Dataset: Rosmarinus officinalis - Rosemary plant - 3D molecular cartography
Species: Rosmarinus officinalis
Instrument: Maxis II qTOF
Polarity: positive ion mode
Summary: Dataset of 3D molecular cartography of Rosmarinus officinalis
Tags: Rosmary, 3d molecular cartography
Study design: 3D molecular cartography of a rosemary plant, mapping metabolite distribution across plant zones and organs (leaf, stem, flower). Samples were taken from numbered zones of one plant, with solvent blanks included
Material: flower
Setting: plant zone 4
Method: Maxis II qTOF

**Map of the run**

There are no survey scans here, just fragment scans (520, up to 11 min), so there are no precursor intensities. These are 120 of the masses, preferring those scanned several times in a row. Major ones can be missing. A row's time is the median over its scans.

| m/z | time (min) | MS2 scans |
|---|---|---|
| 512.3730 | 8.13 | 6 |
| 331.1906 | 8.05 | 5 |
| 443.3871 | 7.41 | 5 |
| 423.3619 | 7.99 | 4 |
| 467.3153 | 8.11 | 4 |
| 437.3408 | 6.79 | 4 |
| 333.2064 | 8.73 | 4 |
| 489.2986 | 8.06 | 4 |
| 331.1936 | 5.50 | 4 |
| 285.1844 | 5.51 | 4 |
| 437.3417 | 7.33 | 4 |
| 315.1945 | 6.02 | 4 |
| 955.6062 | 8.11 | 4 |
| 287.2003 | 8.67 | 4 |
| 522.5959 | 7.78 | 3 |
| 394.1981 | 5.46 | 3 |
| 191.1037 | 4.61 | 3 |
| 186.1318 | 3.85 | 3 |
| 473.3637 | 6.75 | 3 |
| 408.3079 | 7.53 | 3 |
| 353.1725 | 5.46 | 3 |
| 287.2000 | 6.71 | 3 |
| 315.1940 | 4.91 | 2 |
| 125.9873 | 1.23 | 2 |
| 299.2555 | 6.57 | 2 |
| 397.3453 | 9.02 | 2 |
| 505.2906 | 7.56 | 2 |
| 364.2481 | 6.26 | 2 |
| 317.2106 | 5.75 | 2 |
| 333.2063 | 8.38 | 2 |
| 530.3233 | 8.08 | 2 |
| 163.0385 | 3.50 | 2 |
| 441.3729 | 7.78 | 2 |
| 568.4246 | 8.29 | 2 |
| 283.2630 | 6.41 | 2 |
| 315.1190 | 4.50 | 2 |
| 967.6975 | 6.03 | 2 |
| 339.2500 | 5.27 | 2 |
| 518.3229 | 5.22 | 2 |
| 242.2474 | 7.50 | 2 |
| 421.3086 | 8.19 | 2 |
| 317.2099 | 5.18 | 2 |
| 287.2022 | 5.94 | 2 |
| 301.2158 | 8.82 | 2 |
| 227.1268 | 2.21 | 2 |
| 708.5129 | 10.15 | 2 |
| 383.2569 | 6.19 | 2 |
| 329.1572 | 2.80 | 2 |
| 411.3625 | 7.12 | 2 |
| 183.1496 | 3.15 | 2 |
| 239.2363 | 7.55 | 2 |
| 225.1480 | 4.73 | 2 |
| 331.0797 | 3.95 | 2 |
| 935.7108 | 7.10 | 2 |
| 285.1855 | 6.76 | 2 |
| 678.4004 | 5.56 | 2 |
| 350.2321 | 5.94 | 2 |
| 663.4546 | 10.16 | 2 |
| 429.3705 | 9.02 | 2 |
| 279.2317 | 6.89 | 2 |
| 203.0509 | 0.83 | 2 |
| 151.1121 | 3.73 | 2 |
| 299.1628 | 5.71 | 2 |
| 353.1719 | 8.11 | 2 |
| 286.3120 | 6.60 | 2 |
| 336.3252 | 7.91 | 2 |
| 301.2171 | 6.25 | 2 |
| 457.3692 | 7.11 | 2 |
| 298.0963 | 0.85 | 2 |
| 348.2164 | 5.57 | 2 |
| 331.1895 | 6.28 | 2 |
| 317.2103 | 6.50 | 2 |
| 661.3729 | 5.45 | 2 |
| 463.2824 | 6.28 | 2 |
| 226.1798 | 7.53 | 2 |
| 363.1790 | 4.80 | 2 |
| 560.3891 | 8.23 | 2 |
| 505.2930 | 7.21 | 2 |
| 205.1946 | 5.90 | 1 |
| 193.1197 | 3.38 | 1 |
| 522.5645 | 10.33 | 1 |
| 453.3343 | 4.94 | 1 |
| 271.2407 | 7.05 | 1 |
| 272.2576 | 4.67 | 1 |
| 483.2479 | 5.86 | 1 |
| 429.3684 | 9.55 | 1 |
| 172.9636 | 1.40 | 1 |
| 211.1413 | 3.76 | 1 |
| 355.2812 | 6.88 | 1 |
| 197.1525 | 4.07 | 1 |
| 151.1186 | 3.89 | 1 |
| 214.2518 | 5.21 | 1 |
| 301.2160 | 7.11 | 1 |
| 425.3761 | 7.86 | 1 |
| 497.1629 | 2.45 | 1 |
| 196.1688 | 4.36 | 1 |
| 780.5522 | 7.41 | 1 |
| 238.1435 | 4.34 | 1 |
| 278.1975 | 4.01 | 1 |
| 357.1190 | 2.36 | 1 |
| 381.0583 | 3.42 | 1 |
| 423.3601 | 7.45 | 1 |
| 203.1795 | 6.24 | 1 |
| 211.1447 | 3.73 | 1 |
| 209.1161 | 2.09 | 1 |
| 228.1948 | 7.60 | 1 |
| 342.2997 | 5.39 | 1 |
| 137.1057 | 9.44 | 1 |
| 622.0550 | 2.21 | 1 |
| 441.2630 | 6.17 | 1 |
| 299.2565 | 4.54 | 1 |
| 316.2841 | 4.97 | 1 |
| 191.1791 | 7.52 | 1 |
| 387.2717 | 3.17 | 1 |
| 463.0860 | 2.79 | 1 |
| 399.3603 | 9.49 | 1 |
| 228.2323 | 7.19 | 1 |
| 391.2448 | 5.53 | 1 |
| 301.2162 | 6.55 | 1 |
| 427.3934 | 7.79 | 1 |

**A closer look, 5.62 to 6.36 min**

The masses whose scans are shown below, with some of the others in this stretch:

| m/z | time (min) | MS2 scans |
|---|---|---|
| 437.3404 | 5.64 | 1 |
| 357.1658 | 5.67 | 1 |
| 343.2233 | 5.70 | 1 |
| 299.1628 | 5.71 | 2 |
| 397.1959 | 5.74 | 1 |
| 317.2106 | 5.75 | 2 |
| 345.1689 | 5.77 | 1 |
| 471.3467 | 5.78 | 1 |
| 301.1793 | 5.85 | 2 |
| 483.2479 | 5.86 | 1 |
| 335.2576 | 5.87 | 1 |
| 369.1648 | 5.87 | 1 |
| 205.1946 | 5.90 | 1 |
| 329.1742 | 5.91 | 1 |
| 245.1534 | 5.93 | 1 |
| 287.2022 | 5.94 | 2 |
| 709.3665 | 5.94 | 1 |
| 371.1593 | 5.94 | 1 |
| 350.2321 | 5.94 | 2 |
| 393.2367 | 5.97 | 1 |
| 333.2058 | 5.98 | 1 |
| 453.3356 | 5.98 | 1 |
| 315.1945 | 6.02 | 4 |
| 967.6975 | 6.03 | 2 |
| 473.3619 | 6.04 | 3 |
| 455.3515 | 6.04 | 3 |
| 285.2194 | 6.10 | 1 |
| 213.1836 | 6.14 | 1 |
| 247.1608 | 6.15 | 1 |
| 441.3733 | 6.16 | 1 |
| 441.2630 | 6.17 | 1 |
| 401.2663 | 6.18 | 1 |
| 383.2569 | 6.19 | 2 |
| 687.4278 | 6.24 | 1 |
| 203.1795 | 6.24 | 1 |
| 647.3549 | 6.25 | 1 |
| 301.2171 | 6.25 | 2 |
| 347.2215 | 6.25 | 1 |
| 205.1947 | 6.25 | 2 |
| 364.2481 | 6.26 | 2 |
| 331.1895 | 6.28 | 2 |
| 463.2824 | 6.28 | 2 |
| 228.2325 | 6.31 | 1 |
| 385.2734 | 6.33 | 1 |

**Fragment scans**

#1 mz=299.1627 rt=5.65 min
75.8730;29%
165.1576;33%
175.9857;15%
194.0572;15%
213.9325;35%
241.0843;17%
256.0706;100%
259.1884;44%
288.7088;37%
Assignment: The ion is C19H23O3+. A better scan would help confirm this.

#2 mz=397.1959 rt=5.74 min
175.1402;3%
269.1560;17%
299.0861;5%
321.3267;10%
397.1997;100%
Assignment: Best ion formula, uncertain: C22H30NaO5+. Another ion of the same compound would help confirm this.

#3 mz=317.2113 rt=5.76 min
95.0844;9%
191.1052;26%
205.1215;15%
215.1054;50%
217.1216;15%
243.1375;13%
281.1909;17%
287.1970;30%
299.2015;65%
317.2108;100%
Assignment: Best ion formula, uncertain: C20H29O3+.
Peak formulas, by exact mass:
317.2108 C20H29O3+ precursor
299.2015 C20H27O2+ (H2O lost)
281.1909 C20H25O+ (2 H2O lost)
243.1375 C16H19O2+ (C4H10O lost)
217.1216 C14H17O2+ (C6H12O lost)
215.1054 C14H15O2+ (C6H14O lost)
205.1215 C13H17O2+ (C7H12O lost)
191.1052 C12H15O2+ (C8H14O lost)
95.0844 C7H11+

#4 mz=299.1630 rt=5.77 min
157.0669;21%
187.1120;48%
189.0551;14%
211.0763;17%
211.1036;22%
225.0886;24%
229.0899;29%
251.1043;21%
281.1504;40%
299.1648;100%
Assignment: Best ion formula, uncertain: C19H23O3+.

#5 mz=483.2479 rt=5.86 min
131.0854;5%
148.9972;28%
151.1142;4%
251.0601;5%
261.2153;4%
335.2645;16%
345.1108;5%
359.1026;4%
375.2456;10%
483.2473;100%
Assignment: Best ion formula, uncertain: C23H41NaO7P+. Another ion of the same compound would help confirm this.

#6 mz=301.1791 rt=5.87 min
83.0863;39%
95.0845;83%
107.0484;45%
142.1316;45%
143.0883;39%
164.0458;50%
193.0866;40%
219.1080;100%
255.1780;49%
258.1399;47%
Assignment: Small ions: 83.0863 C6H11+. No formula scored well. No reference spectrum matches.

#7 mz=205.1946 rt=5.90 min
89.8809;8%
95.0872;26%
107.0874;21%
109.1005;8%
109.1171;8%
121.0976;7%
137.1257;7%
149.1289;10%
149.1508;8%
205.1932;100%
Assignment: The ion is C15H25+.

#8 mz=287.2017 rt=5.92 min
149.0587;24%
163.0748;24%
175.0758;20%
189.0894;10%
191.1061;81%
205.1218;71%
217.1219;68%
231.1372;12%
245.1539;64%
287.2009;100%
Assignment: The ion is C19H27O2+. Likely class: Prenol lipids.
Peak formulas, by exact mass:
287.2009 C19H27O2+ precursor
245.1539 C16H21O2+ (C3H6 lost)
231.1372 C15H19O2+ (C4H8 lost)
217.1219 C14H17O2+ (C5H10 lost)
205.1218 C13H17O2+ (C6H10 lost)
191.1061 C12H15O2+ (C7H12 lost)
189.0894 C12H13O2+ (C7H14 lost)
175.0758 C11H11O2+ (C8H16 lost)
163.0748 C10H11O2+ (C9H16 lost)
149.0587 C9H9O2+ (C10H18 lost)

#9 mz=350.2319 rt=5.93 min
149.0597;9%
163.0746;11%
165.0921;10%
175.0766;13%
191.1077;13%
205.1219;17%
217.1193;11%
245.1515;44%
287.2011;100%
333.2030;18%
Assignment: Likely Carnosic acid, CC(C)c1cc2c(c(O)c1O)C1(C(=O)O)CCCC(C)(C)C1CC2 (C20H28O4, [M+NH4]+). Likely class: Prenol lipids.
Peak formulas, by exact mass:
333.2030 C20H29O4+ (NH3 lost)
287.2011 C19H27O2+ (CH5NO2 lost)
245.1515 C16H21O2+ (C4H11NO2 lost)
205.1219 C13H17O2+ (C7H15NO2 lost)
191.1077 C12H15O2+ (C8H17NO2 lost)
165.0921 C10H13O2+ (C10H19NO2 lost)
163.0746 C10H11O2+ (C10H21NO2 lost)
149.0597 C9H9O2+
Possible structures for C20H28O4 [M+NH4]+ (probability):
Carnosic acid, CC(C)c1cc2c(c(O)c1O)C1(C(=O)O)CCCC(C)(C)C1CC2, p=72%
CC(C)c1cc(O)c2c(c1O)CCC1C(C)(C)CCCC21C(=O)O, p=7%
CC(C)c1cc2c(c(O)c1O)C1(OC=O)CCCC(C)(C)C1CC2, p=5%
not listed, p=16%

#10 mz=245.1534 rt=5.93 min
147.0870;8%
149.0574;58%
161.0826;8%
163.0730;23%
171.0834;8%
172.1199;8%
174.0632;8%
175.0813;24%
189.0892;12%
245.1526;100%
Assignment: Best ion formula, uncertain: C16H21O2+. A better scan would help confirm this.

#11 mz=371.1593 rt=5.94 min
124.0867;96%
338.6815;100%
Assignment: Comes out with scan 9, and the two masses fit one molecule, C20H28O4, as [M+NH4]+ there and [M+K]+ here. So this ion is probably C20H28KO4+.

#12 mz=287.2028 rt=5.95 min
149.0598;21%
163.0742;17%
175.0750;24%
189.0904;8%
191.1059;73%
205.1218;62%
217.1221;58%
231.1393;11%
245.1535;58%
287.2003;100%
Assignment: The ion is C19H27O2+. Likely class: Prenol lipids.
Peak formulas, by exact mass:
287.2003 C19H27O2+ precursor
245.1535 C16H21O2+ (C3H6 lost)
231.1393 C15H19O2+ (C4H8 lost)
217.1221 C14H17O2+ (C5H10 lost)
205.1218 C13H17O2+ (C6H10 lost)
191.1059 C12H15O2+ (C7H12 lost)
189.0904 C12H13O2+ (C7H14 lost)
175.0750 C11H11O2+ (C8H16 lost)
163.0742 C10H11O2+ (C9H16 lost)
149.0598 C9H9O2+ (C10H18 lost)

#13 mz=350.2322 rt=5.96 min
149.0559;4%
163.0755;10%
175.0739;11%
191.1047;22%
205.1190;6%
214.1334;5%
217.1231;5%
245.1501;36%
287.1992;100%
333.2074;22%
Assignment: Likely Carnosic acid, CC(C)c1cc2c(c(O)c1O)C1(C(=O)O)CCCC(C)(C)C1CC2 (C20H28O4, [M+NH4]+). Likely class: Prenol lipids.
Peak formulas, by exact mass:
333.2074 C20H29O4+ (NH3 lost)
287.1992 C19H27O2+ (CH5NO2 lost)
217.1231 C14H17O2+ (C6H15NO2 lost)
191.1047 C12H15O2+ (C8H17NO2 lost)
175.0739 C11H11O2+ (C9H21NO2 lost)
163.0755 C10H11O2+ (C10H21NO2 lost)
Possible structures for C20H28O4 [M+NH4]+ (probability):
Carnosic acid, CC(C)c1cc2c(c(O)c1O)C1(C(=O)O)CCCC(C)(C)C1CC2, p=72%
CC(C)c1cc(O)c2c(c1O)CCC1C(C)(C)CCCC21C(=O)O, p=7%
CC(C)c1cc2c(c(O)c1O)C1(OC=O)CCCC(C)(C)C1CC2, p=5%
not listed, p=16%

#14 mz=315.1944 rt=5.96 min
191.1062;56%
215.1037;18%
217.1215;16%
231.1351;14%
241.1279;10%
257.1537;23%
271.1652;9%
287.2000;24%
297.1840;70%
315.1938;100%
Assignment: Likely formula C20H26O3 ([M+H]+, ion C20H27O3+).
Peak formulas, by exact mass:
315.1938 C20H27O3+ precursor
297.1840 C20H25O2+ (H2O lost)
287.2000 C19H27O2+ (CO lost)
257.1537 C17H21O2+ (C3H6O lost)
217.1215 C14H17O2+ (C6H10O lost)
191.1062 C12H15O2+ (C8H12O lost)

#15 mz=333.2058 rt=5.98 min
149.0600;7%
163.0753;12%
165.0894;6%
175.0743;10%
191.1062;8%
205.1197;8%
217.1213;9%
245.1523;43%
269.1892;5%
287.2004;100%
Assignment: Appears at about the same time as scan 9, and the two masses fit one molecule, C20H28O4, as [M+NH4]+ there and [M+H]+ here. Neutral formula C20H28O4 ([M+H]+); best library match Carnosic acid, SMILES CC(C)c1cc2c(c(O)c1O)C1(C(=O)O)CCCC(C)(C)C1CC2. (Lipids and lipid-like molecules > Prenol lipids).
Peak formulas, by exact mass:
287.2004 C19H27O2+ (CH2O2 lost)
269.1892 C19H25O+ (CH2O2 + H2O lost)
245.1523 C16H21O2+ (C4H8O2 lost)
217.1213 C14H17O2+ (C6H12O2 lost)
191.1062 C12H15O2+ (C8H14O2 lost)
175.0743 C11H11O2+ (C9H18O2 lost)
165.0894 C10H13O2+ (C10H16O2 lost)
163.0753 C10H11O2+ (C10H18O2 lost)
149.0600 C9H9O2+ (C11H20O2 lost)

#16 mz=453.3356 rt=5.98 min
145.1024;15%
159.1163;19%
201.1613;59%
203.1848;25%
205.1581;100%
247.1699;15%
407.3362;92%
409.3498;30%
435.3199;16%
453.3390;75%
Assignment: Best ion formula, uncertain: C30H45O3+.

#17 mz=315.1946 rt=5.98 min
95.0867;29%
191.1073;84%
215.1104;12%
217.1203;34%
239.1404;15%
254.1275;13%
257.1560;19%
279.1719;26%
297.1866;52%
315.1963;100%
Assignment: Likely formula C20H26O3 ([M+H]+, ion C20H27O3+).
Peak formulas, by exact mass:
315.1963 C20H27O3+ precursor
297.1866 C20H25O2+ (H2O lost)
279.1719 C20H23O+ (2 H2O lost)
239.1404 C17H19O+ (C3H8O2 lost)
217.1203 C14H17O2+ (C6H10O lost)
191.1073 C12H15O2+ (C8H12O lost)
95.0867 C7H11+

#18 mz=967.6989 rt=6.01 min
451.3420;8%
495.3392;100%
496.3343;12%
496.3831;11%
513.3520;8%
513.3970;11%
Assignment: Best ion formula, uncertain: C60H96NaO8+. A better scan would help confirm this.
Peak formulas, by exact mass:
513.3970 C33H53O4+
495.3392 C30H48NaO4+

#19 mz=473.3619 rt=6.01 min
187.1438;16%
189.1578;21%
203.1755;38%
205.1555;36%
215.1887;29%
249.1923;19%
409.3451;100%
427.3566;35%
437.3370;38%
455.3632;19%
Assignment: The ion is C30H49O4+. Some main peaks are unassigned, so the spectrum may be mixed.

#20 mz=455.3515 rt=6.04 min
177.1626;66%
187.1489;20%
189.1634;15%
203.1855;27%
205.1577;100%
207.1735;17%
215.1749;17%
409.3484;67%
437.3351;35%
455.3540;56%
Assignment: The ion is C30H47O3+. Likely class: Prenol lipids.
Peak formulas, by exact mass:
455.3540 C30H47O3+ precursor
409.3484 C29H45O+ (CH2O2 lost)
207.1735 C14H23O+
205.1577 C14H21O+
189.1634 C14H21+
187.1489 C14H19+
177.1626 C13H21+
Possible structures for C30H48O4 [M+H-H2O]+ (probability):
Hederagenin, CC1(C)CCC2(C(=O)O)CCC3(C)C(=CCC4C5(C)CCC(O)C(C)(CO)C5CCC43C)C2C1, p=26%
Corosolic acid, CC1CCC2(C(=O)O)CCC3(C)C(=CCC4C5(C)CC(O)C(O)C(C)(C)C5CCC43C)C2C1C, p=6%
not listed, p=68%

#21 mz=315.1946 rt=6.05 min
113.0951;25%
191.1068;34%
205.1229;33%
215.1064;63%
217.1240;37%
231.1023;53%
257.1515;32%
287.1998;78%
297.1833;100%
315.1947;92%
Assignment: The ion is C20H27O3+.
Peak formulas, by exact mass:
315.1947 C20H27O3+ precursor
297.1833 C20H25O2+ (H2O lost)
287.1998 C19H27O2+ (CO lost)
257.1515 C17H21O2+ (C3H6O lost)
231.1023 C14H15O3+ (C6H12 lost)
215.1064 C14H15O2+ (C6H12O lost)
205.1229 C13H17O2+ (C7H10O lost)
191.1068 C12H15O2+ (C8H12O lost)
113.0951 C7H13O+

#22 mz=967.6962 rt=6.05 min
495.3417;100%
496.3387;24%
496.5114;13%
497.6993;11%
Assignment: Best ion formula, uncertain: C60H96NaO8+. A better scan would help confirm this.

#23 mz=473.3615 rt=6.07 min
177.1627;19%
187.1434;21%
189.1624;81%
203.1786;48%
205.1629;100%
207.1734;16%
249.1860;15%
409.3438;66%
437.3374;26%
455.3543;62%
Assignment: The ion is C30H49O4+. Likely class: Prenol lipids.
Peak formulas, by exact mass:
455.3543 C30H47O3+ (H2O lost)
437.3374 C30H45O2+ (2 H2O lost)
409.3438 C29H45O+ (CH2O2 + H2O lost)
249.1860 C16H25O2+
207.1734 C14H23O+
203.1786 C15H23+
189.1624 C14H21+
177.1627 C13H21+
Possible structures for C30H48O4 [M+H]+ (probability):
Echinocystic acid, CC1(C)CCC2(C(=O)O)C(O)CC3(C)C(=CCC4C5(C)CCC(O)C(C)(C)C5CCC43C)C2C1, p=10%
Maslinic acid, CC1(C)CCC2(C(=O)O)CCC3(C)C(=CCC4C5(C)CC(O)C(O)C(C)(C)C5CCC43C)C2C1, p=6%
24-hydroxyursolic acid, CC1CCC2(C(=O)O)CCC3(C)C(=CCC4C5(C)CCC(O)C(C)(CO)C5CCC43C)C2C1C, p=5%
not listed, p=79%

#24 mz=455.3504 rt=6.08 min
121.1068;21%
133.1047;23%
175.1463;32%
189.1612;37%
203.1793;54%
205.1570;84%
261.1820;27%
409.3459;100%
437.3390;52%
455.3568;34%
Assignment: The ion is C30H47O3+. Likely class: Prenol lipids.
Peak formulas, by exact mass:
437.3390 C30H45O2+ (H2O lost)
409.3459 C29H45O+ (CH2O2 lost)
261.1820 C17H25O2+ (C13H22O lost)
205.1570 C14H21O+
203.1793 C15H23+
175.1463 C13H19+
Possible structures for C30H48O4 [M+H-H2O]+ (probability):
Hederagenin, CC1(C)CCC2(C(=O)O)CCC3(C)C(=CCC4C5(C)CCC(O)C(C)(CO)C5CCC43C)C2C1, p=8%
Corosolic acid, CC1CCC2(C(=O)O)CCC3(C)C(=CCC4C5(C)CC(O)C(O)C(C)(C)C5CCC43C)C2C1C, p=4%
not listed, p=88%

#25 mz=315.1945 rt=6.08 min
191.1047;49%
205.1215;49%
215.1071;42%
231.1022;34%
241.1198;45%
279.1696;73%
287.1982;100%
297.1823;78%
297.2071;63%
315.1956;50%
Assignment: Best ion formula, uncertain: C20H27O3+.

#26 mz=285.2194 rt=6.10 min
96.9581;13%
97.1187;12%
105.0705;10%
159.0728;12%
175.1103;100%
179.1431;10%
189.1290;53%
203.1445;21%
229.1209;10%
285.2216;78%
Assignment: Best ion formula, uncertain: C20H29O+. A better scan would help confirm this.

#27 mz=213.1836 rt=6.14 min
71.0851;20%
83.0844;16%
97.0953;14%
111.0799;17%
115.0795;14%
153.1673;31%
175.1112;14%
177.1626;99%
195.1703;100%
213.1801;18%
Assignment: The ion is C13H25O2+. A better scan would help confirm this.

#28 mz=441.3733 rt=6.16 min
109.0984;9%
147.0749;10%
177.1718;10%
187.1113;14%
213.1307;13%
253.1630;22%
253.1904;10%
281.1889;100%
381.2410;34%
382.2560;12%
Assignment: Best ion formula, uncertain: C30H49O2+. Some main peaks are unassigned, so the spectrum may be mixed.

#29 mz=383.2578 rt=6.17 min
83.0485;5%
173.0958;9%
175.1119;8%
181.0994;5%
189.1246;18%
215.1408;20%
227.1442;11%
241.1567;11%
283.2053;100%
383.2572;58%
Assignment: Best ion formula, uncertain: C25H35O3+.
Peak formulas, by exact mass:
383.2572 C25H35O3+ precursor
283.2053 C20H27O+ (C5H8O2 lost)
241.1567 C17H21O+ (C8H14O2 lost)
227.1442 C16H19O+ (C9H16O2 lost)
215.1408 C15H19O+ (C10H16O2 lost)
181.0994 C14H13+
175.1119 C12H15O+
173.0958 C12H13O+
83.0485 C5H7O+

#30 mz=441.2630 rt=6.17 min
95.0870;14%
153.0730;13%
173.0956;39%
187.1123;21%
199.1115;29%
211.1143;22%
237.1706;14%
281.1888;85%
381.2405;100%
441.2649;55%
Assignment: Best ion formula, uncertain: C27H37O5+.
Peak formulas, by exact mass:
441.2649 C27H37O5+ precursor
381.2405 C25H33O3+ (C2H4O2 lost)
281.1888 C20H25O+ (C7H12O4 lost)
237.1706 C11H25O5+
199.1115 C14H15O+
187.1123 C13H15O+
173.0956 C12H13O+

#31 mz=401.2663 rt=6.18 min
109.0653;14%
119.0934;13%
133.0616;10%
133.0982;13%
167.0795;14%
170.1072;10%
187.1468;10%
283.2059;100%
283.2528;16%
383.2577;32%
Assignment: Likely formula C25H36O4 ([M+H]+, ion C25H37O4+). Likely class: Prenol lipids. A better scan would help confirm this.
Peak formulas, by exact mass:
383.2577 C25H35O3+ (H2O lost)
283.2059 C20H27O+ (C5H10O3 lost)
187.1468 C14H19+
109.0653 C7H9O+

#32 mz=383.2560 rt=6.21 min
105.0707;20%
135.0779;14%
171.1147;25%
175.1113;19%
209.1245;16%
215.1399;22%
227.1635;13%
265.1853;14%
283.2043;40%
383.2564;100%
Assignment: Elutes with scan 31, and together they fit one molecule, C25H36O4, as [M+H]+ there and [M+H-H2O]+ here. The ion is then C25H35O3+.

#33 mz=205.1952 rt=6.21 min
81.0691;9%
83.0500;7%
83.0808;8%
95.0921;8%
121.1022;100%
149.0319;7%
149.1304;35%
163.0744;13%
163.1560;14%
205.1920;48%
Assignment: The ion is C15H25+.
Peak formulas, by exact mass:
121.1022 C9H13+ (C6H12 lost)
81.0691 C6H9+ (C9H16 lost)

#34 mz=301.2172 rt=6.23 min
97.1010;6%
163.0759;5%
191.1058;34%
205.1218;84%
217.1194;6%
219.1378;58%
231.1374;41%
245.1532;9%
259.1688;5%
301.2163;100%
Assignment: The ion is C20H29O2+.
Peak formulas, by exact mass:
301.2163 C20H29O2+ precursor
259.1688 C17H23O2+ (C3H6 lost)
245.1532 C16H21O2+ (C4H8 lost)
231.1374 C15H19O2+ (C5H10 lost)
219.1378 C14H19O2+ (C6H10 lost)
205.1218 C13H17O2+ (C7H12 lost)
191.1058 C12H15O2+ (C8H14 lost)
163.0759 C10H11O2+ (C10H18 lost)
97.1010 C7H13+
Possible structures for C20H28O2 [M+H]+ (probability):
C=C(C)c1cc2c(c(OC)c1O)C1(C)CCCC(C)(C)C1C2, p=9%
COc1c(C(C)C)cc2c(c1O)C1=C(CC2)C(C)(C)CCC1 (in silico), p=3%
not listed, p=88%

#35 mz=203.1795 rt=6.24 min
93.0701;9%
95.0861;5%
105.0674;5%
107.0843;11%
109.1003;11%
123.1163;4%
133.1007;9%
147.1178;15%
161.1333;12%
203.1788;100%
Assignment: The ion is C15H23+.
Peak formulas, by exact mass:
203.1788 C15H23+ precursor
161.1333 C12H17+ (C3H6 lost)
147.1178 C11H15+ (C4H8 lost)
133.1007 C10H13+ (C5H10 lost)
123.1163 C9H15+ (C6H8 lost)
109.1003 C8H13+ (C7H10 lost)
107.0843 C8H11+ (C7H12 lost)
95.0861 C7H11+ (C8H12 lost)
93.0701 C7H9+ (C8H14 lost)

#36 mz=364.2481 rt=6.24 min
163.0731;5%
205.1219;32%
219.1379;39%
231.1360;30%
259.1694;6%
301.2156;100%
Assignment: Likely formula C21H30O4 ([M+NH4]+, ion C21H34NO4+). Likely class: Prenol lipids.
Peak formulas, by exact mass:
301.2156 C20H29O2+ (CH5NO2 lost)
259.1694 C17H23O2+ (C4H11NO2 lost)
231.1360 C15H19O2+ (C6H15NO2 lost)
219.1379 C14H19O2+ (C7H15NO2 lost)
205.1219 C13H17O2+ (C8H17NO2 lost)
Possible structures for C21H30O4 [M+NH4]+ (probability):
COC(=O)C12CCCC(C)(C)C1CCc1cc(C(C)C)c(O)c(O)c12, p=23%
COc1c(C(C)C)cc2c(c1O)C1(C(=O)O)CCCC(C)(C)C1CC2, p=16%
COc1c(O)c(C(C)C)cc2c1C1(C(=O)O)CCCC(C)(C)C1CC2, p=13%
12-Hydroxy-11-methoxy-8,11,13-abietatrien-20-oic acid, CCCc1cc2c(c(OC)c1O)C1(C(=O)O)CCCC(C)(C)C1CC2, p=10%
CC(C)c1cc2c(c(O)c1O)C1(C(=O)O)CCCC(C)(C)C1(C)CC2, p=8%
not listed, p=30%

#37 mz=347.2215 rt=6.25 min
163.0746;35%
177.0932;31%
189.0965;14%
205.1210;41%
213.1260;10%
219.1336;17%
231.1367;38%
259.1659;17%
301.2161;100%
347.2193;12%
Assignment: Elutes with scan 36, and together they fit one molecule, C21H30O4, as [M+NH4]+ there and [M+H]+ here. [M+H]+ of C21H30O4; a weak lead is COc1c(C(C)C)cc2c(c1O)C1(C(=O)O)CCCC(C)(C)C1CC2 or something close to it. Likely class: Prenol lipids.
Peak formulas, by exact mass:
347.2193 C21H31O4+ precursor
301.2161 C20H29O2+ (CH2O2 lost)
231.1367 C15H19O2+ (C6H12O2 lost)
213.1260 C15H17O+ (C6H14O3 lost)
205.1210 C13H17O2+ (C8H14O2 lost)
163.0746 C10H11O2+ (C11H20O2 lost)
Possible structures for C21H30O4 [M+H]+ (probability):
COc1c(C(C)C)cc2c(c1O)C1(C(=O)O)CCCC(C)(C)C1CC2, p=20%
COc1c(O)c(C(C)C)cc2c1C1(C(=O)O)CCCC(C)(C)C1CC2, p=15%
COC(=O)C12CCCC(C)(C)C1CCc1cc(C(C)C)c(O)c(O)c12, p=13%
12-Hydroxy-11-methoxy-8,11,13-abietatrien-20-oic acid, CCCc1cc2c(c(OC)c1O)C1(C(=O)O)CCCC(C)(C)C1CC2, p=9%
CC(C)c1cc2c(c(O)c1O)C1(C(=O)O)CCCC(C)(C)C1(C)CC2, p=4%
not listed, p=39%

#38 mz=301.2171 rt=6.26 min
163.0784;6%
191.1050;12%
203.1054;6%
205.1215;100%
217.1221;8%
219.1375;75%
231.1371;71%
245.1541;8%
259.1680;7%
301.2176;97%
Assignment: Best ion formula, uncertain: C20H29O2+.
Peak formulas, by exact mass:
301.2176 C20H29O2+ precursor
259.1680 C17H23O2+ (C3H6 lost)
245.1541 C16H21O2+ (C4H8 lost)
231.1371 C15H19O2+ (C5H10 lost)
219.1375 C14H19O2+ (C6H10 lost)
217.1221 C14H17O2+ (C6H12 lost)
205.1215 C13H17O2+ (C7H12 lost)
203.1054 C13H15O2+ (C7H14 lost)
191.1050 C12H15O2+ (C8H14 lost)

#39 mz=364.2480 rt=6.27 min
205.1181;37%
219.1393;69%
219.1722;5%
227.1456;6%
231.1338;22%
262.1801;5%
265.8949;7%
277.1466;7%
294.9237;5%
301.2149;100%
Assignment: Comes out with scan 37, and together they fit one molecule, C21H30O4, as [M+H]+ there and [M+NH4]+ here. The ion is then C21H34NO4+.
Peak formulas, by exact mass:
301.2149 C20H29O2+ (CH5NO2 lost)
262.1801 C16H24NO2+ (C5H10O2 lost)
219.1722 C15H23O+ (C6H11NO3 lost)
219.1393 C14H19O2+ (C7H15NO2 lost)
Possible structures for C21H30O4 [M+NH4]+ (probability):
COC(=O)C12CCCC(C)(C)C1CCc1cc(C(C)C)c(O)c(O)c12, p=23%
COc1c(C(C)C)cc2c(c1O)C1(C(=O)O)CCCC(C)(C)C1CC2, p=16%
COc1c(O)c(C(C)C)cc2c1C1(C(=O)O)CCCC(C)(C)C1CC2, p=13%
12-Hydroxy-11-methoxy-8,11,13-abietatrien-20-oic acid, CCCc1cc2c(c(OC)c1O)C1(C(=O)O)CCCC(C)(C)C1CC2, p=10%
CC(C)c1cc2c(c(O)c1O)C1(C(=O)O)CCCC(C)(C)C1(C)CC2, p=8%
not listed, p=30%

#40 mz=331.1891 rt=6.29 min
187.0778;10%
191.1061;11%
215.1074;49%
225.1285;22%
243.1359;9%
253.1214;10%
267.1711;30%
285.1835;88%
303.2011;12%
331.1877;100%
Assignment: [M+H]+ of C20H26O4; a weak lead is Carnosol, CC(C)c1cc2c(c(O)c1O)C13CCCC(C)(C)C1CC2OC3=O or something close to it. Likely class: Prenol lipids.
Peak formulas, by exact mass:
331.1877 C20H27O4+ precursor
285.1835 C19H25O2+ (CH2O2 lost)
253.1214 C17H17O2+
243.1359 C16H19O2+ (C4H8O2 lost)
225.1285 C16H17O+ (C4H10O3 lost)
215.1074 C14H15O2+ (C6H12O2 lost)
191.1061 C12H15O2+ (C8H12O2 lost)
Possible structures for C20H26O4 [M+H]+ (probability):
Carnosol, CC(C)c1cc2c(c(O)c1O)C13CCCC(C)(C)C1CC2OC3=O, p=25%
CC(C)c1cc(O)c2c(c1O)C1CC3C(C)(C)CCCC23C(=O)O1, p=6%
CC(C)c1cc2c(c(O)c1O)C1C3CCC(C)(C)C1CC2OC3=O, p=5%
CC(C)c1cc2c(c(O)c1O)C1(C(=O)O)CCCC3(C)CC31CC2, p=4%
not listed, p=60%

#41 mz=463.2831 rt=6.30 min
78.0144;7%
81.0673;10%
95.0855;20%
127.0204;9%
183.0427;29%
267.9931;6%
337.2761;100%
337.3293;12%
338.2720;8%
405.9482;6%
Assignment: Best ion formula, uncertain: C23H44O7P+. A better scan would help confirm this.

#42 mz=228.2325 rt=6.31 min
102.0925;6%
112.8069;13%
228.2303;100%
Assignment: The ion is C14H30NO+. A better scan would help confirm this.

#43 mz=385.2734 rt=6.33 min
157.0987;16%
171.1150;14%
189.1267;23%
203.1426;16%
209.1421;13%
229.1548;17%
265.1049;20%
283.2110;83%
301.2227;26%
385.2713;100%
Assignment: Best ion formula, uncertain: C25H37O3+. A better scan would help confirm this. Some main peaks are unassigned, so the spectrum may be mixed.

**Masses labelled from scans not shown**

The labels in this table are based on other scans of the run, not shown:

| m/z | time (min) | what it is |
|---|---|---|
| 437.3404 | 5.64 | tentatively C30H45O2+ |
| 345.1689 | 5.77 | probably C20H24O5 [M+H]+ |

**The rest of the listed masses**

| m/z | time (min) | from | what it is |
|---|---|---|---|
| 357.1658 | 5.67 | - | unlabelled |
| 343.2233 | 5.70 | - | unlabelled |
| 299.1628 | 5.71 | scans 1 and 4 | probably C19H23O3+ |
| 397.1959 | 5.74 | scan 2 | tentatively C22H30NaO5+ |
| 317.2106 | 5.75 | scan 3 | tentatively C20H29O3+ |
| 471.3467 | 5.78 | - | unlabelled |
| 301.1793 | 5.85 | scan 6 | unlabelled |
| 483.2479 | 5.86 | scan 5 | tentatively C23H41NaO7P+ |
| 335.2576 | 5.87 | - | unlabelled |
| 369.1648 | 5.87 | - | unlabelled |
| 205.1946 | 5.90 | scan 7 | probably C15H25+ |
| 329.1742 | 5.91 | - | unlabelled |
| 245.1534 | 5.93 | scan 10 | tentatively C16H21O2+ |
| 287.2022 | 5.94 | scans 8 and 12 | C19H27O2+ |
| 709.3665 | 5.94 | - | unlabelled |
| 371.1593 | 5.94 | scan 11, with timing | probably [M+K]+ of the molecule that gives 333.2058 (putatively Carnosic acid) |
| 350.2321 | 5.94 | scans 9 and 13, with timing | probably [M+NH4]+ of the molecule that gives 333.2058 (putatively Carnosic acid) |
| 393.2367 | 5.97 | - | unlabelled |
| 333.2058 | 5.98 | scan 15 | putatively Carnosic acid, C20H28O4 [M+H]+ |
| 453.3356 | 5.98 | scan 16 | tentatively C30H45O3+ |
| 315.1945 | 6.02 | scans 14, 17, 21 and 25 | probably C20H26O3 [M+H]+ |
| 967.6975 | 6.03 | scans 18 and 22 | tentatively C60H96NaO8+ |
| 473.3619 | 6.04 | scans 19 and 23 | probably C30H49O4+ (the spectrum may be mixed) |
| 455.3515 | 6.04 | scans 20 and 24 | C30H47O3+ |
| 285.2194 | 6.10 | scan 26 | tentatively C20H29O+ |
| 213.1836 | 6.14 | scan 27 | probably C13H25O2+ |
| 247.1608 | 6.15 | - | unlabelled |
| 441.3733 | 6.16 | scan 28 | tentatively C30H49O2+ (the spectrum may be mixed) |
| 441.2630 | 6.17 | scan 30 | tentatively C27H37O5+ |
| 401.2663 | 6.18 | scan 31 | probably C25H36O4 [M+H]+ |
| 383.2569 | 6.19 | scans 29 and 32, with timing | probably [M+H-H2O]+ of the molecule that gives 401.2663 (C25H36O4) |
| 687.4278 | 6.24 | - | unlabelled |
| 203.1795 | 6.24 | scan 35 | C15H23+ |
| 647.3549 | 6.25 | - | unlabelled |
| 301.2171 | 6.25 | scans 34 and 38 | C20H29O2+ |
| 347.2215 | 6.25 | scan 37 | tentatively COc1c(C(C)C)cc2c(c1O)C1(C(=O)O)CCCC(C)(C)C1CC2 or an isomer, C21H30O4 [M+H]+ |
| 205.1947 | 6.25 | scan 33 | C15H25+ |
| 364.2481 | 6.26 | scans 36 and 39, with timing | probably [M+NH4]+ of the molecule that gives 347.2215 (C21H30O4) |
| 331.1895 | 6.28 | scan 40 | tentatively Carnosol or an isomer, C20H26O4 [M+H]+ |
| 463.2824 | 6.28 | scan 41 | tentatively C23H44O7P+ |
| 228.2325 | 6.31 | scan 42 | probably C14H30NO+ |
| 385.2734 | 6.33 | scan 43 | tentatively C25H37O3+ (the spectrum may be mixed) |

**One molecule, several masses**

- At 5.98 min, 3 masses probably come from one molecule, putatively Carnosic acid (C20H28O4): 333.2058 [M+H]+, 350.2321 [M+NH4]+ and 371.1593 [M+K]+.
- At 6.18 min, 2 masses probably come from one molecule, C25H36O4: 401.2663 [M+H]+ and 383.2569 [M+H-H2O]+.
- At 6.25 min, 2 masses probably come from one molecule, tentatively COc1c(C(C)C)cc2c(c1O)C1(C(=O)O)CCCC(C)(C)C1CC2 or an isomer (C21H30O4): 347.2215 [M+H]+ and 364.2481 [M+NH4]+.